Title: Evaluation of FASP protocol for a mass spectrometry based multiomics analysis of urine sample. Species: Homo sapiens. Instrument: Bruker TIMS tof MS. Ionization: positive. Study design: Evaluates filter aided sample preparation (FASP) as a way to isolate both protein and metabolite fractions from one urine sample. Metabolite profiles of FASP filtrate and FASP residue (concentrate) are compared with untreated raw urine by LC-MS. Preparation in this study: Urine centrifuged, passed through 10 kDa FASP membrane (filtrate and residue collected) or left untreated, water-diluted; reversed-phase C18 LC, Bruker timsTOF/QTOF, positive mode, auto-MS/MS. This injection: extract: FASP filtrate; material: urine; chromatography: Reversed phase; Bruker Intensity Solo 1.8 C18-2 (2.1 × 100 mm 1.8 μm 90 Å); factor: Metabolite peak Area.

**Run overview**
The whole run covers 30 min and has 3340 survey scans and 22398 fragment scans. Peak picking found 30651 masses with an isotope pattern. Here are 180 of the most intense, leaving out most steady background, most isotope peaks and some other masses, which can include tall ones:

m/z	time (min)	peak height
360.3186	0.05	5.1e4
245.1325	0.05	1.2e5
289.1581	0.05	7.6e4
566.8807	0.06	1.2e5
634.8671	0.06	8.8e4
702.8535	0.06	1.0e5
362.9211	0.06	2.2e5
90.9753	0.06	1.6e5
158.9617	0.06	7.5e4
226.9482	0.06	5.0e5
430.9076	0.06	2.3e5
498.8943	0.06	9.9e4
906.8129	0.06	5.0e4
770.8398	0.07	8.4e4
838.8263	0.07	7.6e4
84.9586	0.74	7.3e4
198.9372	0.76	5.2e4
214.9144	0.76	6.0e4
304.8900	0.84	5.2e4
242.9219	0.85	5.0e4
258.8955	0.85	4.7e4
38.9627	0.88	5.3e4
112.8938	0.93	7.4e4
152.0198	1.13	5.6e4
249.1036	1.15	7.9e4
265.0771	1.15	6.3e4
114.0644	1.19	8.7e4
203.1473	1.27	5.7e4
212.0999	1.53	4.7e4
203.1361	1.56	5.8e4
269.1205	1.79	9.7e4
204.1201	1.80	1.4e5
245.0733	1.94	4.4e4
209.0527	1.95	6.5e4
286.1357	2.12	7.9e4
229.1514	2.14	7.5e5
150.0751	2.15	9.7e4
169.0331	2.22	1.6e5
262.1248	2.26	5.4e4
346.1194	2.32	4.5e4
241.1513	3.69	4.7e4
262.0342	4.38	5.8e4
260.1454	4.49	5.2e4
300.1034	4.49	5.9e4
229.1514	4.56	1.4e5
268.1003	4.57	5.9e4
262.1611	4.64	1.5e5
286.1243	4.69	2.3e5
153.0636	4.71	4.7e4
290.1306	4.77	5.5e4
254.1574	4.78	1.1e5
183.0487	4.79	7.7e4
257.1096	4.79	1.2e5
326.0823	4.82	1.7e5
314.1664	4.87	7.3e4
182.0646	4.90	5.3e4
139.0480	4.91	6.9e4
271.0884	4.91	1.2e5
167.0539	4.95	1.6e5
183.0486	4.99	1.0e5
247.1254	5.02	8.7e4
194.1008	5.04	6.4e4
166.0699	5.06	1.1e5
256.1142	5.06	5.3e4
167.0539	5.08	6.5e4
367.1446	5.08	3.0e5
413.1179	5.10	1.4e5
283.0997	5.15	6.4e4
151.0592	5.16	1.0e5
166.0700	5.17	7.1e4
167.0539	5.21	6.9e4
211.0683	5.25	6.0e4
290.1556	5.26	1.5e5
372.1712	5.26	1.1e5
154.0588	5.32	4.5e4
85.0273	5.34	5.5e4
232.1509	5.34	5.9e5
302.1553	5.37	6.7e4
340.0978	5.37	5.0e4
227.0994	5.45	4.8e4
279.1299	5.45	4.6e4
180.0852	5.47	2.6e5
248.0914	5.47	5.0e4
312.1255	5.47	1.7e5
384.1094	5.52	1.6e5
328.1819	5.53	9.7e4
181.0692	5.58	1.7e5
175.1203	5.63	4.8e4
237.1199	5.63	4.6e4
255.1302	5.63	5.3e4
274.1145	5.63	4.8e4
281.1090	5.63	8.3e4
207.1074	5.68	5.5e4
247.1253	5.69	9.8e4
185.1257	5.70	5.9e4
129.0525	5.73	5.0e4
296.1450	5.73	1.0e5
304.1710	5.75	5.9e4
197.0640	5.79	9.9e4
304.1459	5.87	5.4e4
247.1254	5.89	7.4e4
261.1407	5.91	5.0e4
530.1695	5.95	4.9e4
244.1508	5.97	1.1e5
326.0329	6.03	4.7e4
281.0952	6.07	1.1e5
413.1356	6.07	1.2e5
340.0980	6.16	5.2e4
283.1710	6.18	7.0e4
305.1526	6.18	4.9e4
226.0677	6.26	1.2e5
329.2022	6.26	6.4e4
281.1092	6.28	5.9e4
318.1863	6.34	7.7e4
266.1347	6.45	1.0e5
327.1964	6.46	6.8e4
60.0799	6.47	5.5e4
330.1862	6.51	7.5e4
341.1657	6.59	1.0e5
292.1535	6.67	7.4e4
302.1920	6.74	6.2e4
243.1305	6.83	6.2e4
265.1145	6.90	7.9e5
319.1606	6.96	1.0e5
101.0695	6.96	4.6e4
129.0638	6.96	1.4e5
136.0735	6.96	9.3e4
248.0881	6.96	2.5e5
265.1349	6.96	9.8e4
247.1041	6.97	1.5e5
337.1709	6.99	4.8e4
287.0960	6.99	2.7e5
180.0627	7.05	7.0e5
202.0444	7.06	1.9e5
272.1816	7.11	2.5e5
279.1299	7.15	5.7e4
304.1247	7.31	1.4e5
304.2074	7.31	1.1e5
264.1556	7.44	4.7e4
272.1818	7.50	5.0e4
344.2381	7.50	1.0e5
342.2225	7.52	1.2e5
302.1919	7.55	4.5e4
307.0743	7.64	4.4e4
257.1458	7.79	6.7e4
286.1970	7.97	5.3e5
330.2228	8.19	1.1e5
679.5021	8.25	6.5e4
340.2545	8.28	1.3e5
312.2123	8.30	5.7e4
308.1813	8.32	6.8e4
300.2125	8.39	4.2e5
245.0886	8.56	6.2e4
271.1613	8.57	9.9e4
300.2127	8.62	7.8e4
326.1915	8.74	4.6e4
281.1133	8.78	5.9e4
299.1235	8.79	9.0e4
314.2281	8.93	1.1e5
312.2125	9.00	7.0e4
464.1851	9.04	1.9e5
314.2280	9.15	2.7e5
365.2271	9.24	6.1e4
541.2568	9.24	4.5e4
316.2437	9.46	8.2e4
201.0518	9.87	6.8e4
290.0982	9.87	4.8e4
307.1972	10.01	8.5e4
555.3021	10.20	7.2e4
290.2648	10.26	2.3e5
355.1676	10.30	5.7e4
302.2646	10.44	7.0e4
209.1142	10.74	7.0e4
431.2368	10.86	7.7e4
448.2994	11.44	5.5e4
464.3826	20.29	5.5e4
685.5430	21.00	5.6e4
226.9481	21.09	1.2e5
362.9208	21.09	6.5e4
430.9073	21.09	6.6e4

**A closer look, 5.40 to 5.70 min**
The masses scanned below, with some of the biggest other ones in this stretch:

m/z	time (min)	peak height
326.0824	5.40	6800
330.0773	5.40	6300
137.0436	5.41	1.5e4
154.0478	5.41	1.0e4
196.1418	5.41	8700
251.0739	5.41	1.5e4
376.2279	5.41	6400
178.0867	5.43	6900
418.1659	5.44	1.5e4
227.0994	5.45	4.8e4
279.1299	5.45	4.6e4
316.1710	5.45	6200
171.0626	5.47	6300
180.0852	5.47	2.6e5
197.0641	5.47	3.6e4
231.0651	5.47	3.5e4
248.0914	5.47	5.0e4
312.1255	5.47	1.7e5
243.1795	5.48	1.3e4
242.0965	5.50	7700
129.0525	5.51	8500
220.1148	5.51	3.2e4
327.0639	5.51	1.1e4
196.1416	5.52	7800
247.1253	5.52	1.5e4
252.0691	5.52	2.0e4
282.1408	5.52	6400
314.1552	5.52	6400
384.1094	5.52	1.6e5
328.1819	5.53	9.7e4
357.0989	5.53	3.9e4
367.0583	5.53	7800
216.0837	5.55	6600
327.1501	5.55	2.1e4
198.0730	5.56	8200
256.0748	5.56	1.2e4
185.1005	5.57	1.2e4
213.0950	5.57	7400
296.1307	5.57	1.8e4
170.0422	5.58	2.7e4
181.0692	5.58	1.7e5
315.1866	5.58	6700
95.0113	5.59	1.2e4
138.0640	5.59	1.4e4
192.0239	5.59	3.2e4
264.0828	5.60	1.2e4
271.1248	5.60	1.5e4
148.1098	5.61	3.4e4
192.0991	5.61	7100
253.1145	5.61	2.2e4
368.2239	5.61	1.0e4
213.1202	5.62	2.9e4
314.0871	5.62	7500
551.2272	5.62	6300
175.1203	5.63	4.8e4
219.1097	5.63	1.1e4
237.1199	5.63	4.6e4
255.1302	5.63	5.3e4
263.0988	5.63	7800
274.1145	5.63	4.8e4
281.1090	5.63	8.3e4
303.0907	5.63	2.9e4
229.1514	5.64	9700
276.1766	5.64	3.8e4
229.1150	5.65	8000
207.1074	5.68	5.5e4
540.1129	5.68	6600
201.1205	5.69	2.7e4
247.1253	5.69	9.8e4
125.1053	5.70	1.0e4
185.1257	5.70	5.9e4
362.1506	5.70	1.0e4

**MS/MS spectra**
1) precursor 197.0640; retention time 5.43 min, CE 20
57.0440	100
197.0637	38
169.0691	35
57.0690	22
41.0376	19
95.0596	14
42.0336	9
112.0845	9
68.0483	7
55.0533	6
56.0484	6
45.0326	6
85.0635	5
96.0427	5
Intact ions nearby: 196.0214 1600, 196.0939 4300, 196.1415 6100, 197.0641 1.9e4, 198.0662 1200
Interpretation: Likely formula C7H8N4O3 ([M+H]+, ion C7H9N4O3+). (p = 0.96). Likely class: Imidazopyrimidines.
Possible structures for C7H8N4O3 [M+H]+ (probability): 1,3-dimethyluric acid, Cn1c(=O)c2[nH]c(=O)[nH]c2n(C)c1=O: 0.44; 1,9-dimethyluric acid, Cn1c(=O)[nH]c2c([nH]c(=O)n2C)c1=O: 0.07; CN1C(=O)NC2=NC(=O)N(C)C2C1=O: 0.04; something else: 0.45
Peak formulas, by exact mass: 197.0637 precursor; 169.0691 C6H9N4O2+ (loss of CO); 95.0596 C5H7N2+; 85.0635 C5H9O+; 68.0483 C4H6N+; 57.0690 C4H9+; 57.0440 C2H5N2+; 56.0484 C3H6N+; 55.0533 C4H7+; 45.0326 C2H5O+; 42.0336 C2H4N+; 41.0376 C3H5+

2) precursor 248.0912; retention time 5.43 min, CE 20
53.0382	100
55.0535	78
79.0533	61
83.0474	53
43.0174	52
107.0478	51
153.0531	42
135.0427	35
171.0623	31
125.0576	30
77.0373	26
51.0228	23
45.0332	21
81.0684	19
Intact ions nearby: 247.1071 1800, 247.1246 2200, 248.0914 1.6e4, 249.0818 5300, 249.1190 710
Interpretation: Tentative composition C10H18NO4S+. (p = 0.61).
Peak formulas, by exact mass: 171.0623 C8H11O4+ (loss of C2H7NS); 153.0531 C8H9O3+; 135.0427 C8H7O2+; 125.0576 C7H9O2+; 107.0478 C7H7O+; 83.0474 C5H7O+; 81.0684 C6H9+; 79.0533 C6H7+; 77.0373 C6H5+; 55.0535 C4H7+; 53.0382 C4H5+; 51.0228 C4H3+; 45.0332 C2H5O+; 43.0174 C2H3O+

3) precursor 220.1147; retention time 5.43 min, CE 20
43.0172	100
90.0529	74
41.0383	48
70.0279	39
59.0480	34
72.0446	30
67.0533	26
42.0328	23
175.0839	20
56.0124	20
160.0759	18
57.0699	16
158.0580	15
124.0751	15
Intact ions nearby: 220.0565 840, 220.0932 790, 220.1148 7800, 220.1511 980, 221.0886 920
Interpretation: [M+H]+ of C9H17NO5; best candidate, uncertain: pantothenic acid, CC(C)(CO)C(O)C(=O)NCCC(=O)O. (p = 0.61).
Possible structures for C9H17NO5 [M+H]+ (probability): pantothenic acid, CC(C)(CO)C(O)C(=O)NCCC(=O)O: 0.61; something else: 0.39
Peak formulas, by exact mass: 124.0751 C7H10NO+; 90.0529 C3H8NO2+; 72.0446 C3H6NO+; 70.0279 C3H4NO+; 67.0533 C5H7+; 59.0480 C3H7O+; 57.0699 C4H9+; 56.0124 C2H2NO+; 43.0172 C2H3O+; 42.0328 C2H4N+; 41.0383 C3H5+

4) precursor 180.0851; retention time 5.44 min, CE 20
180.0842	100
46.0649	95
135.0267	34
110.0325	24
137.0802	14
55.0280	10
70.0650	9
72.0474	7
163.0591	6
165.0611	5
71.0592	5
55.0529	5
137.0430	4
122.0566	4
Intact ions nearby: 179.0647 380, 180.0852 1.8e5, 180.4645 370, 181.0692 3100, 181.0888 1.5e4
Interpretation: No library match. Ranked ion formulas (unconfirmed): C10H14NS+, score 0.11. Losses from the precursor: HNCO to 137.0802, C2H7N to 135.0267. Small ions: 110.0325 C4H4N3O+, 71.0592 C3H7N2+, 70.0650 C4H8N+, 55.0280 C2H3N2+, 46.0649 C2H8N+.

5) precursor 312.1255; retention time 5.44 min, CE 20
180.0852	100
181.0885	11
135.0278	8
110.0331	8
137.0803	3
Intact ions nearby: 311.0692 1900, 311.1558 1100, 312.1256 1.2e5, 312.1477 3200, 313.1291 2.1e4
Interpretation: [M+H]+ of C12H17N5O5, probably N2,N2-Dimethylguanosine, CN(C)c1nc2c(ncn2C2OC(CO)C(O)C2O)c(=O)[nH]1. (p = 0.88).
Possible structures for C12H17N5O5 [M+H]+ (probability): N2,N2-Dimethylguanosine, CN(C)c1nc2c(ncn2C2OC(CO)C(O)C2O)c(=O)[nH]1: 0.88; something else: 0.12
Peak formulas, by exact mass: 110.0331 C4H4N3O+

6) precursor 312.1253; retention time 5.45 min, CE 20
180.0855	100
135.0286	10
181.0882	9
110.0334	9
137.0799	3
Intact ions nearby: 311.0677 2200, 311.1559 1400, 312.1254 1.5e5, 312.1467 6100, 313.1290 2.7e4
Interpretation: [M+H]+ of C12H17N5O5, probably N2,N2-Dimethylguanosine, CN(C)c1nc2c(ncn2C2OC(CO)C(O)C2O)c(=O)[nH]1. (p = 0.88). Likely class: Purine nucleosides.
Possible structures for C12H17N5O5 [M+H]+ (probability): N2,N2-Dimethylguanosine, CN(C)c1nc2c(ncn2C2OC(CO)C(O)C2O)c(=O)[nH]1: 0.88; something else: 0.12
Peak formulas, by exact mass: 110.0334 C4H4N3O+

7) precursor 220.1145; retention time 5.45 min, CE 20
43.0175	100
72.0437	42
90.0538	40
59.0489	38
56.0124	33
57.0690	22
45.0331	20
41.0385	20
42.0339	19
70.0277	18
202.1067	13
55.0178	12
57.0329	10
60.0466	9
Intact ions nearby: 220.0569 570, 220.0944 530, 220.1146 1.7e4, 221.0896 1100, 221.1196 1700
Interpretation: Likely formula C9H17NO5 ([M+H]+, ion C9H18NO5+). (p = 0.96).
Possible structures for C9H17NO5 [M+H]+ (probability): pantothenic acid, CC(C)(CO)C(O)C(=O)NCCC(=O)O: 0.22; something else: 0.78
Peak formulas, by exact mass: 202.1067 C9H16NO4+ (loss of H2O); 90.0538 C3H8NO2+; 72.0437 C3H6NO+; 70.0277 C3H4NO+; 59.0489 C3H7O+; 57.0690 C4H9+; 57.0329 C3H5O+; 56.0124 C2H2NO+; 55.0178 C3H3O+; 45.0331 C2H5O+; 43.0175 C2H3O+; 42.0339 C2H4N+; 41.0385 C3H5+

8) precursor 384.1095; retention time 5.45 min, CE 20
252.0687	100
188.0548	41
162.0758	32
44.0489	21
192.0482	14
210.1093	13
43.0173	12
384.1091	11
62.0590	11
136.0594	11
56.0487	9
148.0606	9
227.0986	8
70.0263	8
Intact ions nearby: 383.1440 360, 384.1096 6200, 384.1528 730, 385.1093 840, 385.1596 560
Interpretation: [M+H]+ of C14H17N5O8; probably S-N6-succinyladenosine, O=C(O)CC(Nc1ncnc2c1ncn2C1OC(CO)C(O)C1O)C(=O)O or a near isomer. (p = 0.75). Likely class: Purine nucleosides.
Possible structures for C14H17N5O8 [M+H]+ (probability): S-N6-succinyladenosine, O=C(O)CC(Nc1ncnc2c1ncn2C1OC(CO)C(O)C1O)C(=O)O: 0.43; something else: 0.57
Peak formulas, by exact mass: 384.1091 precursor; 192.0482 C6H10NO6+; 62.0590 C2H8NO+; 56.0487 C3H6N+; 44.0489 C2H6N+; 43.0173 C2H3O+

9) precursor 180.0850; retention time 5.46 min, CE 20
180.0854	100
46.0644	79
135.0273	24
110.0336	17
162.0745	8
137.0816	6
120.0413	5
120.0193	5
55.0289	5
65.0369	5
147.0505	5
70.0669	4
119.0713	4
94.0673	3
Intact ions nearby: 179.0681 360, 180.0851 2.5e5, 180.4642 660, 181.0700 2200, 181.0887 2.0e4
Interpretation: Elutes with scan 5, whose fragments include this mass, so it may be a piece broken off in the ion source. Going by this scan only: Composition C7H10N5O+; not identified further.

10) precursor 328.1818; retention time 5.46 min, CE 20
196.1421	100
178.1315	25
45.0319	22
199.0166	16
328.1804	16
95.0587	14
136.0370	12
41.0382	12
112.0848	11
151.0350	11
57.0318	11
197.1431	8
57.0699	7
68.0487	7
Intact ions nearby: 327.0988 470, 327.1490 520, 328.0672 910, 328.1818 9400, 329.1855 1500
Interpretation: Likely formula C15H25N3O5 ([M+H]+, ion C15H26N3O5+). This scan alone may not settle the call. (p = 0.74).
Peak formulas, by exact mass: 196.1421 C10H18N3O+; 178.1315 C10H16N3+; 151.0350 C3H7N2O5+; 136.0370 C7H6NO2+; 112.0848 C5H10N3+; 95.0587 C5H7N2+; 68.0487 C4H6N+; 57.0699 C4H9+; 41.0382 C3H5+

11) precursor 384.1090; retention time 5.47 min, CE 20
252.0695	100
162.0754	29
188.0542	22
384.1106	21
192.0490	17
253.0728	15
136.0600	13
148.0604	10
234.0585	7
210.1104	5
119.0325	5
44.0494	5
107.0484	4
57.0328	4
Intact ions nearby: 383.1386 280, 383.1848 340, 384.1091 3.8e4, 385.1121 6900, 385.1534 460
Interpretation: [M+H]+ of C14H17N5O8; probably S-N6-succinyladenosine, O=C(O)CC(Nc1ncnc2c1ncn2C1OC(CO)C(O)C1O)C(=O)O or a near isomer. This scan alone may not settle the call. (p = 0.70).
Possible structures for C14H17N5O8 [M+H]+ (probability): S-N6-succinyladenosine, O=C(O)CC(Nc1ncnc2c1ncn2C1OC(CO)C(O)C1O)C(=O)O: 0.27; something else: 0.73
Peak formulas, by exact mass: 384.1106 precursor; 210.1104 C11H16NO3+; 119.0325 C4H7O4+; 44.0494 C2H6N+

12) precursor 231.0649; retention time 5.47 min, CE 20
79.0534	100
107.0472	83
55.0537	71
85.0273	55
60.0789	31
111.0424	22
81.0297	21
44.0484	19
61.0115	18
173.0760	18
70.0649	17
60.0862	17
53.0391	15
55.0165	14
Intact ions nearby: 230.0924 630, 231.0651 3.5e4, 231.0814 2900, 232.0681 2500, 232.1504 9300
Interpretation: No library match. No confident formula. Small ions: 70.0649 C4H8N+, 60.0789 C3H10N+, 55.0537 C4H7+, 55.0165 C3H3O+, 53.0391 C4H5+, 44.0484 C2H6N+. Often a marker: 70.0649 (proline immonium); isomers are possible.

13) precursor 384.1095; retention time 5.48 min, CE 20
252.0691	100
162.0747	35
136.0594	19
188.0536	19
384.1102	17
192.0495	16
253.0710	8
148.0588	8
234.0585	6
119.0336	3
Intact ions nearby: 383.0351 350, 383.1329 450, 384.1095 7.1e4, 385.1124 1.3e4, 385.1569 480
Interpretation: S-N6-succinyladenosine, O=C(O)CC(Nc1ncnc2c1ncn2C1OC(CO)C(O)C1O)C(=O)O; C14H17N5O8, [M+H]+. No standard was run. (p = 0.96). Likely class: Purine nucleosides.
Possible structures for C14H17N5O8 [M+H]+ (probability): S-N6-succinyladenosine, O=C(O)CC(Nc1ncnc2c1ncn2C1OC(CO)C(O)C1O)C(=O)O: 0.96; something else: 0.04
Peak formulas, by exact mass: 384.1102 precursor; 148.0588 C5H10NO4+

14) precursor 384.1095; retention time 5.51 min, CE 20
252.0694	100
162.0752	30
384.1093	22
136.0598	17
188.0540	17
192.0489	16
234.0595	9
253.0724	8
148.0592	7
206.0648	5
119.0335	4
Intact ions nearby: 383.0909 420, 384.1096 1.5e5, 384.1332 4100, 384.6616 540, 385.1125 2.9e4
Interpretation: S-N6-succinyladenosine, O=C(O)CC(Nc1ncnc2c1ncn2C1OC(CO)C(O)C1O)C(=O)O; C14H17N5O8, [M+H]+. No standard was run. (p = 0.96). Likely class: Purine nucleosides.
Possible structures for C14H17N5O8 [M+H]+ (probability): S-N6-succinyladenosine, O=C(O)CC(Nc1ncnc2c1ncn2C1OC(CO)C(O)C1O)C(=O)O: 0.96; something else: 0.04

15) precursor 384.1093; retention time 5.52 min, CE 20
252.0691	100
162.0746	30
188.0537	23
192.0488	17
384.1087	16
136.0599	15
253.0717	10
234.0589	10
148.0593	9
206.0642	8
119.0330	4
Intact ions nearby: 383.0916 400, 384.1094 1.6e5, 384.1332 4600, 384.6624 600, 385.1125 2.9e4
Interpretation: S-N6-succinyladenosine, O=C(O)CC(Nc1ncnc2c1ncn2C1OC(CO)C(O)C1O)C(=O)O; C14H17N5O8, [M+H]+. No standard was run. (p = 0.96). Likely class: Purine nucleosides.
Possible structures for C14H17N5O8 [M+H]+ (probability): S-N6-succinyladenosine, O=C(O)CC(Nc1ncnc2c1ncn2C1OC(CO)C(O)C1O)C(=O)O: 0.96; something else: 0.04
Peak formulas, by exact mass: 384.1087 precursor; 162.0746 C6H12NO4+

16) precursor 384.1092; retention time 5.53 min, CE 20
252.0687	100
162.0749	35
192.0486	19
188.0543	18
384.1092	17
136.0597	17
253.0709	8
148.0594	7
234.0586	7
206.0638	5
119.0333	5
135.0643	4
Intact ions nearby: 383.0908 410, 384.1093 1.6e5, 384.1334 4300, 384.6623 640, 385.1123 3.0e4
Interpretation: S-N6-succinyladenosine, O=C(O)CC(Nc1ncnc2c1ncn2C1OC(CO)C(O)C1O)C(=O)O; C14H17N5O8, [M+H]+. No standard was run. (p = 0.96). Likely class: Purine nucleosides.
Possible structures for C14H17N5O8 [M+H]+ (probability): S-N6-succinyladenosine, O=C(O)CC(Nc1ncnc2c1ncn2C1OC(CO)C(O)C1O)C(=O)O: 0.96; something else: 0.04

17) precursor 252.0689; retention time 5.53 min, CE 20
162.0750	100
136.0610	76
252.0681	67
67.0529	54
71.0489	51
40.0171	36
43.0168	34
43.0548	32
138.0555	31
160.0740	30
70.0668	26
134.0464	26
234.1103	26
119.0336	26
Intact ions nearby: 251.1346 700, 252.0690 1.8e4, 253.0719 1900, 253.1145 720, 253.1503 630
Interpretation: Appears at about the same time as scan 8, whose fragments include this mass, so it may be a piece broken off in the ion source. Going by this scan only: The ion is best explained as C8H14NO8+.
Peak formulas, by exact mass: 252.0681 precursor; 162.0750 C6H12NO4+ (loss of C2H2O4); 138.0555 C7H8NO2+; 136.0610 C4H10NO4+; 119.0336 C4H7O4+; 71.0489 C4H7O+; 67.0529 C5H7+; 43.0548 C3H7+; 43.0168 C2H3O+; 40.0171 C2H2N+

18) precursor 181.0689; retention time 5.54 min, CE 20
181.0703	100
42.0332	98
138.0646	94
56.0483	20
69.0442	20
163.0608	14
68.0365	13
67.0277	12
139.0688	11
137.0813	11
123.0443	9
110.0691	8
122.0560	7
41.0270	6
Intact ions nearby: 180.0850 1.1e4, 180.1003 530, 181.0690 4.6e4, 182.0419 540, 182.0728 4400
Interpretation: Composition C7H9N4O2+; not identified further. (p = 1.00). Likely class: Imidazopyrimidines.
Peak formulas, by exact mass: 181.0703 precursor; 163.0608 C7H7N4O+ (loss of H2O); 138.0646 C6H8N3O+ (loss of HNCO); 137.0813 C6H9N4+ (loss of CO2); 110.0691 C5H8N3+ (loss of C2HNO2); 69.0442 C3H5N2+; 67.0277 C3H3N2+; 56.0483 C3H6N+; 42.0332 C2H4N+

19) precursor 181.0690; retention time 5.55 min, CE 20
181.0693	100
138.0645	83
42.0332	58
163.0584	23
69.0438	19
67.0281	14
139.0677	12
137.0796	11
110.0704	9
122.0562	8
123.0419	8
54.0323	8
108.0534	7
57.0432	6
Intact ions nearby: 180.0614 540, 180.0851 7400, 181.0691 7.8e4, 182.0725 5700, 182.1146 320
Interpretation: Composition C7H9N4O2+; not identified further. (p = 1.00). Likely class: Imidazopyrimidines.
Peak formulas, by exact mass: 181.0693 precursor; 138.0645 C6H8N3O+ (loss of HNCO); 137.0796 C6H9N4+ (loss of CO2); 110.0704 C5H8N3+ (loss of C2HNO2); 108.0534 C5H6N3+ (loss of C2H3NO2); 69.0438 C3H5N2+; 67.0281 C3H3N2+; 57.0432 C2H5N2+; 54.0323 C3H4N+; 42.0332 C2H4N+

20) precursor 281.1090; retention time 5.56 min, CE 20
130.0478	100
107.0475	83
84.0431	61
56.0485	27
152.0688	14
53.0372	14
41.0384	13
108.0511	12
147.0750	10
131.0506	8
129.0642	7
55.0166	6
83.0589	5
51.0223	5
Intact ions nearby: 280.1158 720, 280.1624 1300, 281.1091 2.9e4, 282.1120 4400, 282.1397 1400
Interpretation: Likely formula C13H16N2O5 ([M+H]+, ion C13H17N2O5+). (p = 0.95). Likely class: Carboxylic acids and derivatives.
Possible structures for C13H16N2O5 [M+H]+ (probability): NC(=O)CCC(NC(=O)Cc1ccc(O)cc1)C(=O)O (in silico): 0.21; 3-hydroxyphenylacetoylglutamine, NC(=O)CCC(NC(=O)Cc1cccc(O)c1)C(=O)O: 0.08; something else: 0.71
Peak formulas, by exact mass: 152.0688 C8H10NO2+; 147.0750 C5H11N2O3+; 130.0478 C5H8NO3+; 129.0642 C5H9N2O2+; 107.0475 C7H7O+; 84.0431 C4H6NO+; 83.0589 C4H7N2+; 56.0485 C3H6N+; 55.0166 C3H3O+; 53.0372 C4H5+; 51.0223 C4H3+; 41.0384 C3H5+

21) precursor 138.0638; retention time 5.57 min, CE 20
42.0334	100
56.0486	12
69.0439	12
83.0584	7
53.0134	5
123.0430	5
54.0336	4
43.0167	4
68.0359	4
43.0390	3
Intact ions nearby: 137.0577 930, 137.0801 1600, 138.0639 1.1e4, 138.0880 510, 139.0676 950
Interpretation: Appears at about the same time as scan 18, whose fragments include this mass, so it may be a piece formed before the scan. From this scan alone: Composition C6H8N3O+; not identified further. May be an in-source fragment. (p = 1.00).
Peak formulas, by exact mass: 83.0584 C4H7N2+ (loss of C2HNO); 69.0439 C3H5N2+ (loss of C3H3NO); 56.0486 C3H6N+ (loss of C3H2N2O); 54.0336 C3H4N+ (loss of C3H4N2O); 53.0134 C2HN2+ (loss of C4H7NO); 42.0334 C2H4N+ (loss of C4H4N2O)

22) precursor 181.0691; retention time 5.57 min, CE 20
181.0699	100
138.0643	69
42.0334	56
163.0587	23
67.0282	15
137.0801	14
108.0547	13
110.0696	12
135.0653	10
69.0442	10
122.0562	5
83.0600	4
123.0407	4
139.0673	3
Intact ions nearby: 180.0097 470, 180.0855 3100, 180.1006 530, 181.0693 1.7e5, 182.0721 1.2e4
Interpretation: Composition C7H9N4O2+; not identified further. (p = 1.00). Likely class: Imidazopyrimidines.
Peak formulas, by exact mass: 181.0699 precursor; 163.0587 C7H7N4O+ (loss of H2O); 138.0643 C6H8N3O+ (loss of HNCO); 137.0801 C6H9N4+ (loss of CO2); 135.0653 C6H7N4+ (loss of CH2O2); 110.0696 C5H8N3+ (loss of C2HNO2); 108.0547 C5H6N3+ (loss of C2H3NO2); 83.0600 C4H7N2+ (loss of C3H2N2O2); 69.0442 C3H5N2+; 67.0282 C3H3N2+; 42.0334 C2H4N+

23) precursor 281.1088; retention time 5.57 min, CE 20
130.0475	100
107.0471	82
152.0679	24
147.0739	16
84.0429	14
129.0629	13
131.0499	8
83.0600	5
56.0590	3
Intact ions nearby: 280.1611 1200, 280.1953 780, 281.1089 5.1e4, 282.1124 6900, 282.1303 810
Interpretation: Likely formula C13H16N2O5 ([M+H]+, ion C13H17N2O5+). (p = 0.98). Likely class: Carboxylic acids and derivatives.
Possible structures for C13H16N2O5 [M+H]+ (probability): NC(=O)CCC(NC(=O)Cc1ccc(O)cc1)C(=O)O (in silico): 0.21; 3-hydroxyphenylacetoylglutamine, NC(=O)CCC(NC(=O)Cc1cccc(O)c1)C(=O)O: 0.08; something else: 0.71
Peak formulas, by exact mass: 147.0739 C5H11N2O3+; 130.0475 C5H8NO3+; 107.0471 C7H7O+; 84.0429 C4H6NO+; 83.0600 C4H7N2+

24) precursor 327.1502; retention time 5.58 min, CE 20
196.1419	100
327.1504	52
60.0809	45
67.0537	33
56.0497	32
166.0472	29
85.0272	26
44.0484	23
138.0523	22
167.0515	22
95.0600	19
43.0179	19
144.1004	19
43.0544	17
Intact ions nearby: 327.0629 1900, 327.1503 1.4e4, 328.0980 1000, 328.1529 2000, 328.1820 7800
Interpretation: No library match. No confident formula. Small ions: 60.0809 C3H10N+, 56.0497 C3H6N+, 44.0484 C2H6N+, 43.0544 C3H7+, 43.0179 C2H3O+.

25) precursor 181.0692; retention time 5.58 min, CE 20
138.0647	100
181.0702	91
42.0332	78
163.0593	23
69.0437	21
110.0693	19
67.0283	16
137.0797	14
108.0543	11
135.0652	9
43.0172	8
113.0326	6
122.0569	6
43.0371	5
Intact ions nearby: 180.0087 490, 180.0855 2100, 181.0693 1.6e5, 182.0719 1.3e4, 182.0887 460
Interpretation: Composition C7H9N4O2+; not identified further. (p = 1.00).
Peak formulas, by exact mass: 181.0702 precursor; 163.0593 C7H7N4O+ (loss of H2O); 138.0647 C6H8N3O+ (loss of HNCO); 137.0797 C6H9N4+ (loss of CO2); 135.0652 C6H7N4+ (loss of CH2O2); 113.0326 C4H5N2O2+ (loss of C3H4N2); 110.0693 C5H8N3+ (loss of C2HNO2); 108.0543 C5H6N3+ (loss of C2H3NO2); 69.0437 C3H5N2+; 67.0283 C3H3N2+; 43.0172 C2H3O+; 42.0332 C2H4N+

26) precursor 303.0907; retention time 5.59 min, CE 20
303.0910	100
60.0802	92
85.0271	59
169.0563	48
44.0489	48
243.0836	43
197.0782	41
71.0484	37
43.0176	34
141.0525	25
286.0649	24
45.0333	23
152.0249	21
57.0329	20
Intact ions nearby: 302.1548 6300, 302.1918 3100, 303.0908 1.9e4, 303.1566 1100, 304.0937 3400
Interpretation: Comes out with scan 20, and together they fit one molecule, C13H16N2O5, as [M+H]+ there and [M+Na]+ here. That would make the ion C13H16N2NaO5+.
Peak formulas, by exact mass: 303.0910 precursor; 286.0649 C13H13NNaO5+ (loss of NH3); 169.0563 C5H10N2NaO3+; 71.0484 C4H7O+; 60.0802 C3H10N+; 57.0329 C3H5O+; 45.0333 C2H5O+; 44.0489 C2H6N+; 43.0176 C2H3O+

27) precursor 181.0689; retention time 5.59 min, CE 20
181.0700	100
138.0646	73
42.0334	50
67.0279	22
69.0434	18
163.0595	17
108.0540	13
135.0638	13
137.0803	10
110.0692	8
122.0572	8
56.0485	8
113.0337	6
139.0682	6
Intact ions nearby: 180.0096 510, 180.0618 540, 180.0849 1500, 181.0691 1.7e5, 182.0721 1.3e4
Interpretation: Composition C7H9N4O2+; not identified further. (p = 1.00). Likely class: Imidazopyrimidines.
Peak formulas, by exact mass: 181.0700 precursor; 163.0595 C7H7N4O+ (loss of H2O); 138.0646 C6H8N3O+ (loss of HNCO); 137.0803 C6H9N4+ (loss of CO2); 113.0337 C4H5N2O2+ (loss of C3H4N2); 110.0692 C5H8N3+ (loss of C2HNO2); 108.0540 C5H6N3+ (loss of C2H3NO2); 69.0434 C3H5N2+; 67.0279 C3H3N2+; 56.0485 C3H6N+; 42.0334 C2H4N+

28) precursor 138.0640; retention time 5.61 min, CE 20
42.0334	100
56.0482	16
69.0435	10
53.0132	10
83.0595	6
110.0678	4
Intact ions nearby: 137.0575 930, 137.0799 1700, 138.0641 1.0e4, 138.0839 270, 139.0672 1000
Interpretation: Appears at about the same time as scan 18, which has this ion among its fragments, so it may be a piece formed before the scan. Going by this scan only: Composition C6H8N3O+; not identified further. May be an in-source fragment. (p = 1.00).
Peak formulas, by exact mass: 83.0595 C4H7N2+ (loss of C2HNO); 69.0435 C3H5N2+ (loss of C3H3NO); 56.0482 C3H6N+ (loss of C3H2N2O); 53.0132 C2HN2+ (loss of C4H7NO); 42.0334 C2H4N+ (loss of C4H4N2O)

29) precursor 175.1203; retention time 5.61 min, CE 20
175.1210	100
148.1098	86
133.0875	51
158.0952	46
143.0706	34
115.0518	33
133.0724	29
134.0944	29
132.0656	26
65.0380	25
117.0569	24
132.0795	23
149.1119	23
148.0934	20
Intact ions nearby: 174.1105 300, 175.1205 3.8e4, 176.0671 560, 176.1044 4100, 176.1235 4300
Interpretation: Tentative composition C11H15N2+. May be an in-source fragment. (p = 0.83).
Peak formulas, by exact mass: 175.1210 precursor; 158.0952 C11H12N+ (loss of NH3); 148.1098 C10H14N+ (loss of HCN); 134.0944 C9H12N+ (loss of C2H3N); 132.0795 C9H10N+ (loss of C2H5N); 115.0518 C9H7+ (loss of C2H8N2); 65.0380 C5H5+

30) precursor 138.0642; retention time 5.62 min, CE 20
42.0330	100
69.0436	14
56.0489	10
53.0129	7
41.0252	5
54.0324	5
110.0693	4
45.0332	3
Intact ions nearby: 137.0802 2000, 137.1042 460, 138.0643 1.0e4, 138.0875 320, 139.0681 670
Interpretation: Elutes with scan 18, whose fragments include this mass, so it may be a piece formed before the scan. From this scan alone: Composition C6H8N3O+; not identified further. May be an in-source fragment. (p = 1.00).
Peak formulas, by exact mass: 69.0436 C3H5N2+ (loss of C3H3NO); 56.0489 C3H6N+ (loss of C3H2N2O); 54.0324 C3H4N+ (loss of C3H4N2O); 53.0129 C2HN2+ (loss of C4H7NO); 42.0330 C2H4N+ (loss of C4H4N2O)

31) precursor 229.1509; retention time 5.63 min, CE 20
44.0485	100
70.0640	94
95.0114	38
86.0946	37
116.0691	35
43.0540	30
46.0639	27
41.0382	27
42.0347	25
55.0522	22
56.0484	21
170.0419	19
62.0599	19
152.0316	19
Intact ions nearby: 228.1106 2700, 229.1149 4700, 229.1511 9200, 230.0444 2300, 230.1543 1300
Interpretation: Likely formula C11H20N2O3 ([M+H]+, ion C11H21N2O3+). This scan alone may not settle the call. (p = 0.87).
Possible structures for C11H20N2O3 [M+H]+ (probability): Leucylproline, CC(C)CC(N)C(=O)N1CCCC1C(=O)O: 0.18; something else: 0.82
Peak formulas, by exact mass: 116.0691 C5H10NO2+; 95.0114 C5H3O2+; 86.0946 C5H12N+; 70.0640 C4H8N+; 62.0599 C2H8NO+; 56.0484 C3H6N+; 55.0522 C4H7+; 46.0639 C2H8N+; 44.0485 C2H6N+; 43.0540 C3H7+; 42.0347 C2H4N+; 41.0382 C3H5+

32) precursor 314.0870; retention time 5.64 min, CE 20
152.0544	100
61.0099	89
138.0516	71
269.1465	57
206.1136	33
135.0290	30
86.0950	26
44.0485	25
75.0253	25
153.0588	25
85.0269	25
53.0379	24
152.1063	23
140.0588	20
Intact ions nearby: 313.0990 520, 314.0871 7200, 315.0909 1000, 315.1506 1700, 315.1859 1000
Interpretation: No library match. No confident formula. Small ions: 86.0950 C5H12N+, 44.0485 C2H6N+. Often a marker: 86.0950 (leucine or isoleucine immonium); isomers are possible.

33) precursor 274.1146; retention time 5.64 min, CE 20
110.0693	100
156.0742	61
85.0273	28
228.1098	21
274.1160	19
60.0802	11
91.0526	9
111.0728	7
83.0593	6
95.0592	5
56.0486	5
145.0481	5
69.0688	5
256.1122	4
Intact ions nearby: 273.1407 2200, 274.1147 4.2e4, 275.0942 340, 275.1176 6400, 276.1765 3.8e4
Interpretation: [M+H]+ of C14H15N3O3; best candidate, uncertain: O=C(Cc1ccccc1)NC(Cc1cnc[nH]1)C(=O)O. (p = 0.51). Likely class: Carboxylic acids and derivatives.
Possible structures for C14H15N3O3 [M+H]+ (probability): O=C(Cc1ccccc1)NC(Cc1cnc[nH]1)C(=O)O: 0.51; something else: 0.49
Peak formulas, by exact mass: 274.1160 precursor; 228.1098 C13H14N3O+ (loss of CH2O2); 156.0742 C6H10N3O2+; 110.0693 C5H8N3+; 95.0592 C5H7N2+; 91.0526 C7H7+; 85.0273 C4H5O2+; 83.0593 C4H7N2+; 69.0688 C5H9+; 60.0802 C3H10N+; 56.0486 C3H6N+

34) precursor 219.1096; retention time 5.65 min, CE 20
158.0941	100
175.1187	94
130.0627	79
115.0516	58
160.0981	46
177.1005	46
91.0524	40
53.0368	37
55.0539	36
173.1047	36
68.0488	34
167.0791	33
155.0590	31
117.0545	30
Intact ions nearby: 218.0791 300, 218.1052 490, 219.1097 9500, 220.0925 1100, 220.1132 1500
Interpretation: Likely formula C12H14N2O2 ([M+H]+, ion C12H15N2O2+). This scan alone may not settle the call. (p = 0.77).
Possible structures for C12H14N2O2 [M+H]+ (probability): Primidone, CCC1(c2ccccc2)C(O)=NCN=C1O: 0.14; something else: 0.86
Peak formulas, by exact mass: 177.1005 C10H13N2O+ (loss of C2H2O); 173.1047 C11H13N2+ (loss of CH2O2); 167.0791 C8H11N2O2+ (loss of C4H4); 158.0941 C11H12N+ (loss of CH3NO2); 155.0590 C10H7N2+; 130.0627 C9H8N+ (loss of C3H7NO2); 91.0524 C7H7+; 68.0488 C4H6N+; 55.0539 C4H7+; 53.0368 C4H5+

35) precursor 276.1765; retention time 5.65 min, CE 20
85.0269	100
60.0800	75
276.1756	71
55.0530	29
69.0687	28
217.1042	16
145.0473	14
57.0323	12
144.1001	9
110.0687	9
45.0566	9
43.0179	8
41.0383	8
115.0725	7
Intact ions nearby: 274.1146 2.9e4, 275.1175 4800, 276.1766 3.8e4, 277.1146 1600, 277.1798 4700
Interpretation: Probably CAR 6:0;O, C13H25NO5, as [M+H]+. (p = 0.73).
Peak formulas, by exact mass: 217.1042 C10H17O5+ (loss of C3H9N); 145.0473 C6H9O4+; 144.1001 C7H14NO2+; 85.0269 C4H5O2+; 69.0687 C5H9+; 60.0800 C3H10N+; 57.0323 C3H5O+; 55.0530 C4H7+; 43.0179 C2H3O+; 41.0383 C3H5+

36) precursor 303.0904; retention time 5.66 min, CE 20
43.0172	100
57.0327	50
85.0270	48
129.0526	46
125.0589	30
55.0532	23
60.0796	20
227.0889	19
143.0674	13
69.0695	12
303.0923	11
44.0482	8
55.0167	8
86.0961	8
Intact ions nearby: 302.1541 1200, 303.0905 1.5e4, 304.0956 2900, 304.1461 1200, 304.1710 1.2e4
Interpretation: Comes out with scan 20, and together they fit one molecule, C13H16N2O5, as [M+H]+ there and [M+Na]+ here. The ion is then C13H16N2NaO5+.
Peak formulas, by exact mass: 303.0923 precursor; 143.0674 C5H12NaO3+; 125.0589 C7H9O2+; 86.0961 C5H12N+; 69.0695 C5H9+; 60.0796 C3H10N+; 57.0327 C3H5O+; 55.0532 C4H7+; 44.0482 C2H6N+; 43.0172 C2H3O+

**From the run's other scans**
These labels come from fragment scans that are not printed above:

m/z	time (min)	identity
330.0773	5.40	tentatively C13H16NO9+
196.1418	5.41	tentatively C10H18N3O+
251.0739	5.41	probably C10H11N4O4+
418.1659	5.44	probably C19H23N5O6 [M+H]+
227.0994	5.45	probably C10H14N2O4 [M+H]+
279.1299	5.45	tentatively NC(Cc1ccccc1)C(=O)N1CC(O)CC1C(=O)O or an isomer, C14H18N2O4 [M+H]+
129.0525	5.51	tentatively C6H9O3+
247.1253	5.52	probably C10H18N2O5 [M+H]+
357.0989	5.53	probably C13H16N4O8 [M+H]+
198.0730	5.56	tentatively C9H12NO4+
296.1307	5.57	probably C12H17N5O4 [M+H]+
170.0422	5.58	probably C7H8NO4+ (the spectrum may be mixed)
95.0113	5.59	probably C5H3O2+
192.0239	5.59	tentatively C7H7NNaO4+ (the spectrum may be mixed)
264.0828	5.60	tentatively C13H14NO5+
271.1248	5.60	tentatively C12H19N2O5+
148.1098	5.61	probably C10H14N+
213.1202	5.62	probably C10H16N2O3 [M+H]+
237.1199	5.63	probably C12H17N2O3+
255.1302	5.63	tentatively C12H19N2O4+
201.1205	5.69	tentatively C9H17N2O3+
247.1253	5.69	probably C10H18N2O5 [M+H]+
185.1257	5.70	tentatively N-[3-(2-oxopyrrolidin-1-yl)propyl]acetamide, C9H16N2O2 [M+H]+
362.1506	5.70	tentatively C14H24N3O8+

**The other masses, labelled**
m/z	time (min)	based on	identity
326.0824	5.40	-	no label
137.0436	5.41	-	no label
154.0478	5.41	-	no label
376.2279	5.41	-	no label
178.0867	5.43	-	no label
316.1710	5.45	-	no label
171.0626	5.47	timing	probably an in-source fragment of the molecule that gives 248.0914 (tentatively C10H18NO4S+)
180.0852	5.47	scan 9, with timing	C7H10N5O+, probably an in-source fragment of the molecule that gives 312.1255 (likely N2,N2-Dimethylguanosine)
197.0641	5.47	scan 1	probably C7H8N4O3 [M+H]+
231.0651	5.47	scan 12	no label
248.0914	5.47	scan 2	tentatively C10H18NO4S+
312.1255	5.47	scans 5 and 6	likely N2,N2-Dimethylguanosine, C12H17N5O5 [M+H]+
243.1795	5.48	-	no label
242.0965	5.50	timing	probably [M+Na]+ of the molecule that gives 220.1148 (tentatively pantothenic acid)
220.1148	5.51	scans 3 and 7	tentatively pantothenic acid, C9H17NO5 [M+H]+
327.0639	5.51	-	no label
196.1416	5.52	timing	probably an in-source fragment of the molecule that gives 328.1819 (C15H25N3O5)
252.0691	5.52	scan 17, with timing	C8H14NO8+, probably an in-source fragment of the molecule that gives 384.1094 (likely S-N6-succinyladenosine or an isomer)
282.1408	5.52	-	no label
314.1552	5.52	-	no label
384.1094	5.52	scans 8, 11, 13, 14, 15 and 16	likely S-N6-succinyladenosine or an isomer, C14H17N5O8 [M+H]+
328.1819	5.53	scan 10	probably C15H25N3O5 [M+H]+
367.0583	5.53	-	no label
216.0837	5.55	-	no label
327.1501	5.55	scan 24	no label
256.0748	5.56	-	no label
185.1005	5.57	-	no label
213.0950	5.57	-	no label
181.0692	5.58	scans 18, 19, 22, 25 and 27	C7H9N4O2+
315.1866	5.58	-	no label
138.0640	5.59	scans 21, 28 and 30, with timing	C6H8N3O+, probably an in-source fragment of the molecule that gives 181.0692 (C7H9N4O2+)
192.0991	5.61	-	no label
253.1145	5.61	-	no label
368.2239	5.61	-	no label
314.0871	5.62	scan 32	no label
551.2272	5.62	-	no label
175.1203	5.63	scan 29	tentatively C11H15N2+
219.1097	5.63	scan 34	probably C12H14N2O2 [M+H]+
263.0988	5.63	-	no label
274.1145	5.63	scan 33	tentatively O=C(Cc1ccccc1)NC(Cc1cnc[nH]1)C(=O)O, C14H15N3O3 [M+H]+
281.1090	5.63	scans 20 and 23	probably C13H16N2O5 [M+H]+
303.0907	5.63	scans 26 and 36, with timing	probably [M+Na]+ of the molecule that gives 281.1090 (C13H16N2O5)
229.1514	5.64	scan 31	probably C11H20N2O3 [M+H]+
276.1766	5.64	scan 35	likely CAR 6:0;O, C13H25NO5 [M+H]+
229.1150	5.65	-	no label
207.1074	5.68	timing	probably [M+Na]+ of the molecule that gives 185.1257 (tentatively N-[3-(2-oxopyrrolidin-1-yl)propyl]acetamide)
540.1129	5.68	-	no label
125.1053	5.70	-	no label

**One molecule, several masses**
- At 5.47 min, 2 masses probably come from one molecule, likely N2,N2-Dimethylguanosine (C12H17N5O5): 312.1255 [M+H]+ and 180.0852 fragment.
- At 5.51 min, 2 masses probably come from one molecule, tentatively pantothenic acid (C9H17NO5): 220.1148 [M+H]+ and 242.0965 [M+Na]+.
- At 5.52 min, 2 masses probably come from one molecule, likely S-N6-succinyladenosine or an isomer (C14H17N5O8): 384.1094 [M+H]+ and 252.0691 fragment.
- At 5.53 min, 2 masses probably come from one molecule, C15H25N3O5: 328.1819 [M+H]+ and 196.1416 fragment.
- At 5.63 min, 2 masses probably come from one molecule, C13H16N2O5: 281.1090 [M+H]+ and 303.0907 [M+Na]+.
- At 5.70 min, 2 masses probably come from one molecule, tentatively N-[3-(2-oxopyrrolidin-1-yl)propyl]acetamide (C9H16N2O2): 185.1257 [M+H]+ and 207.1074 [M+Na]+.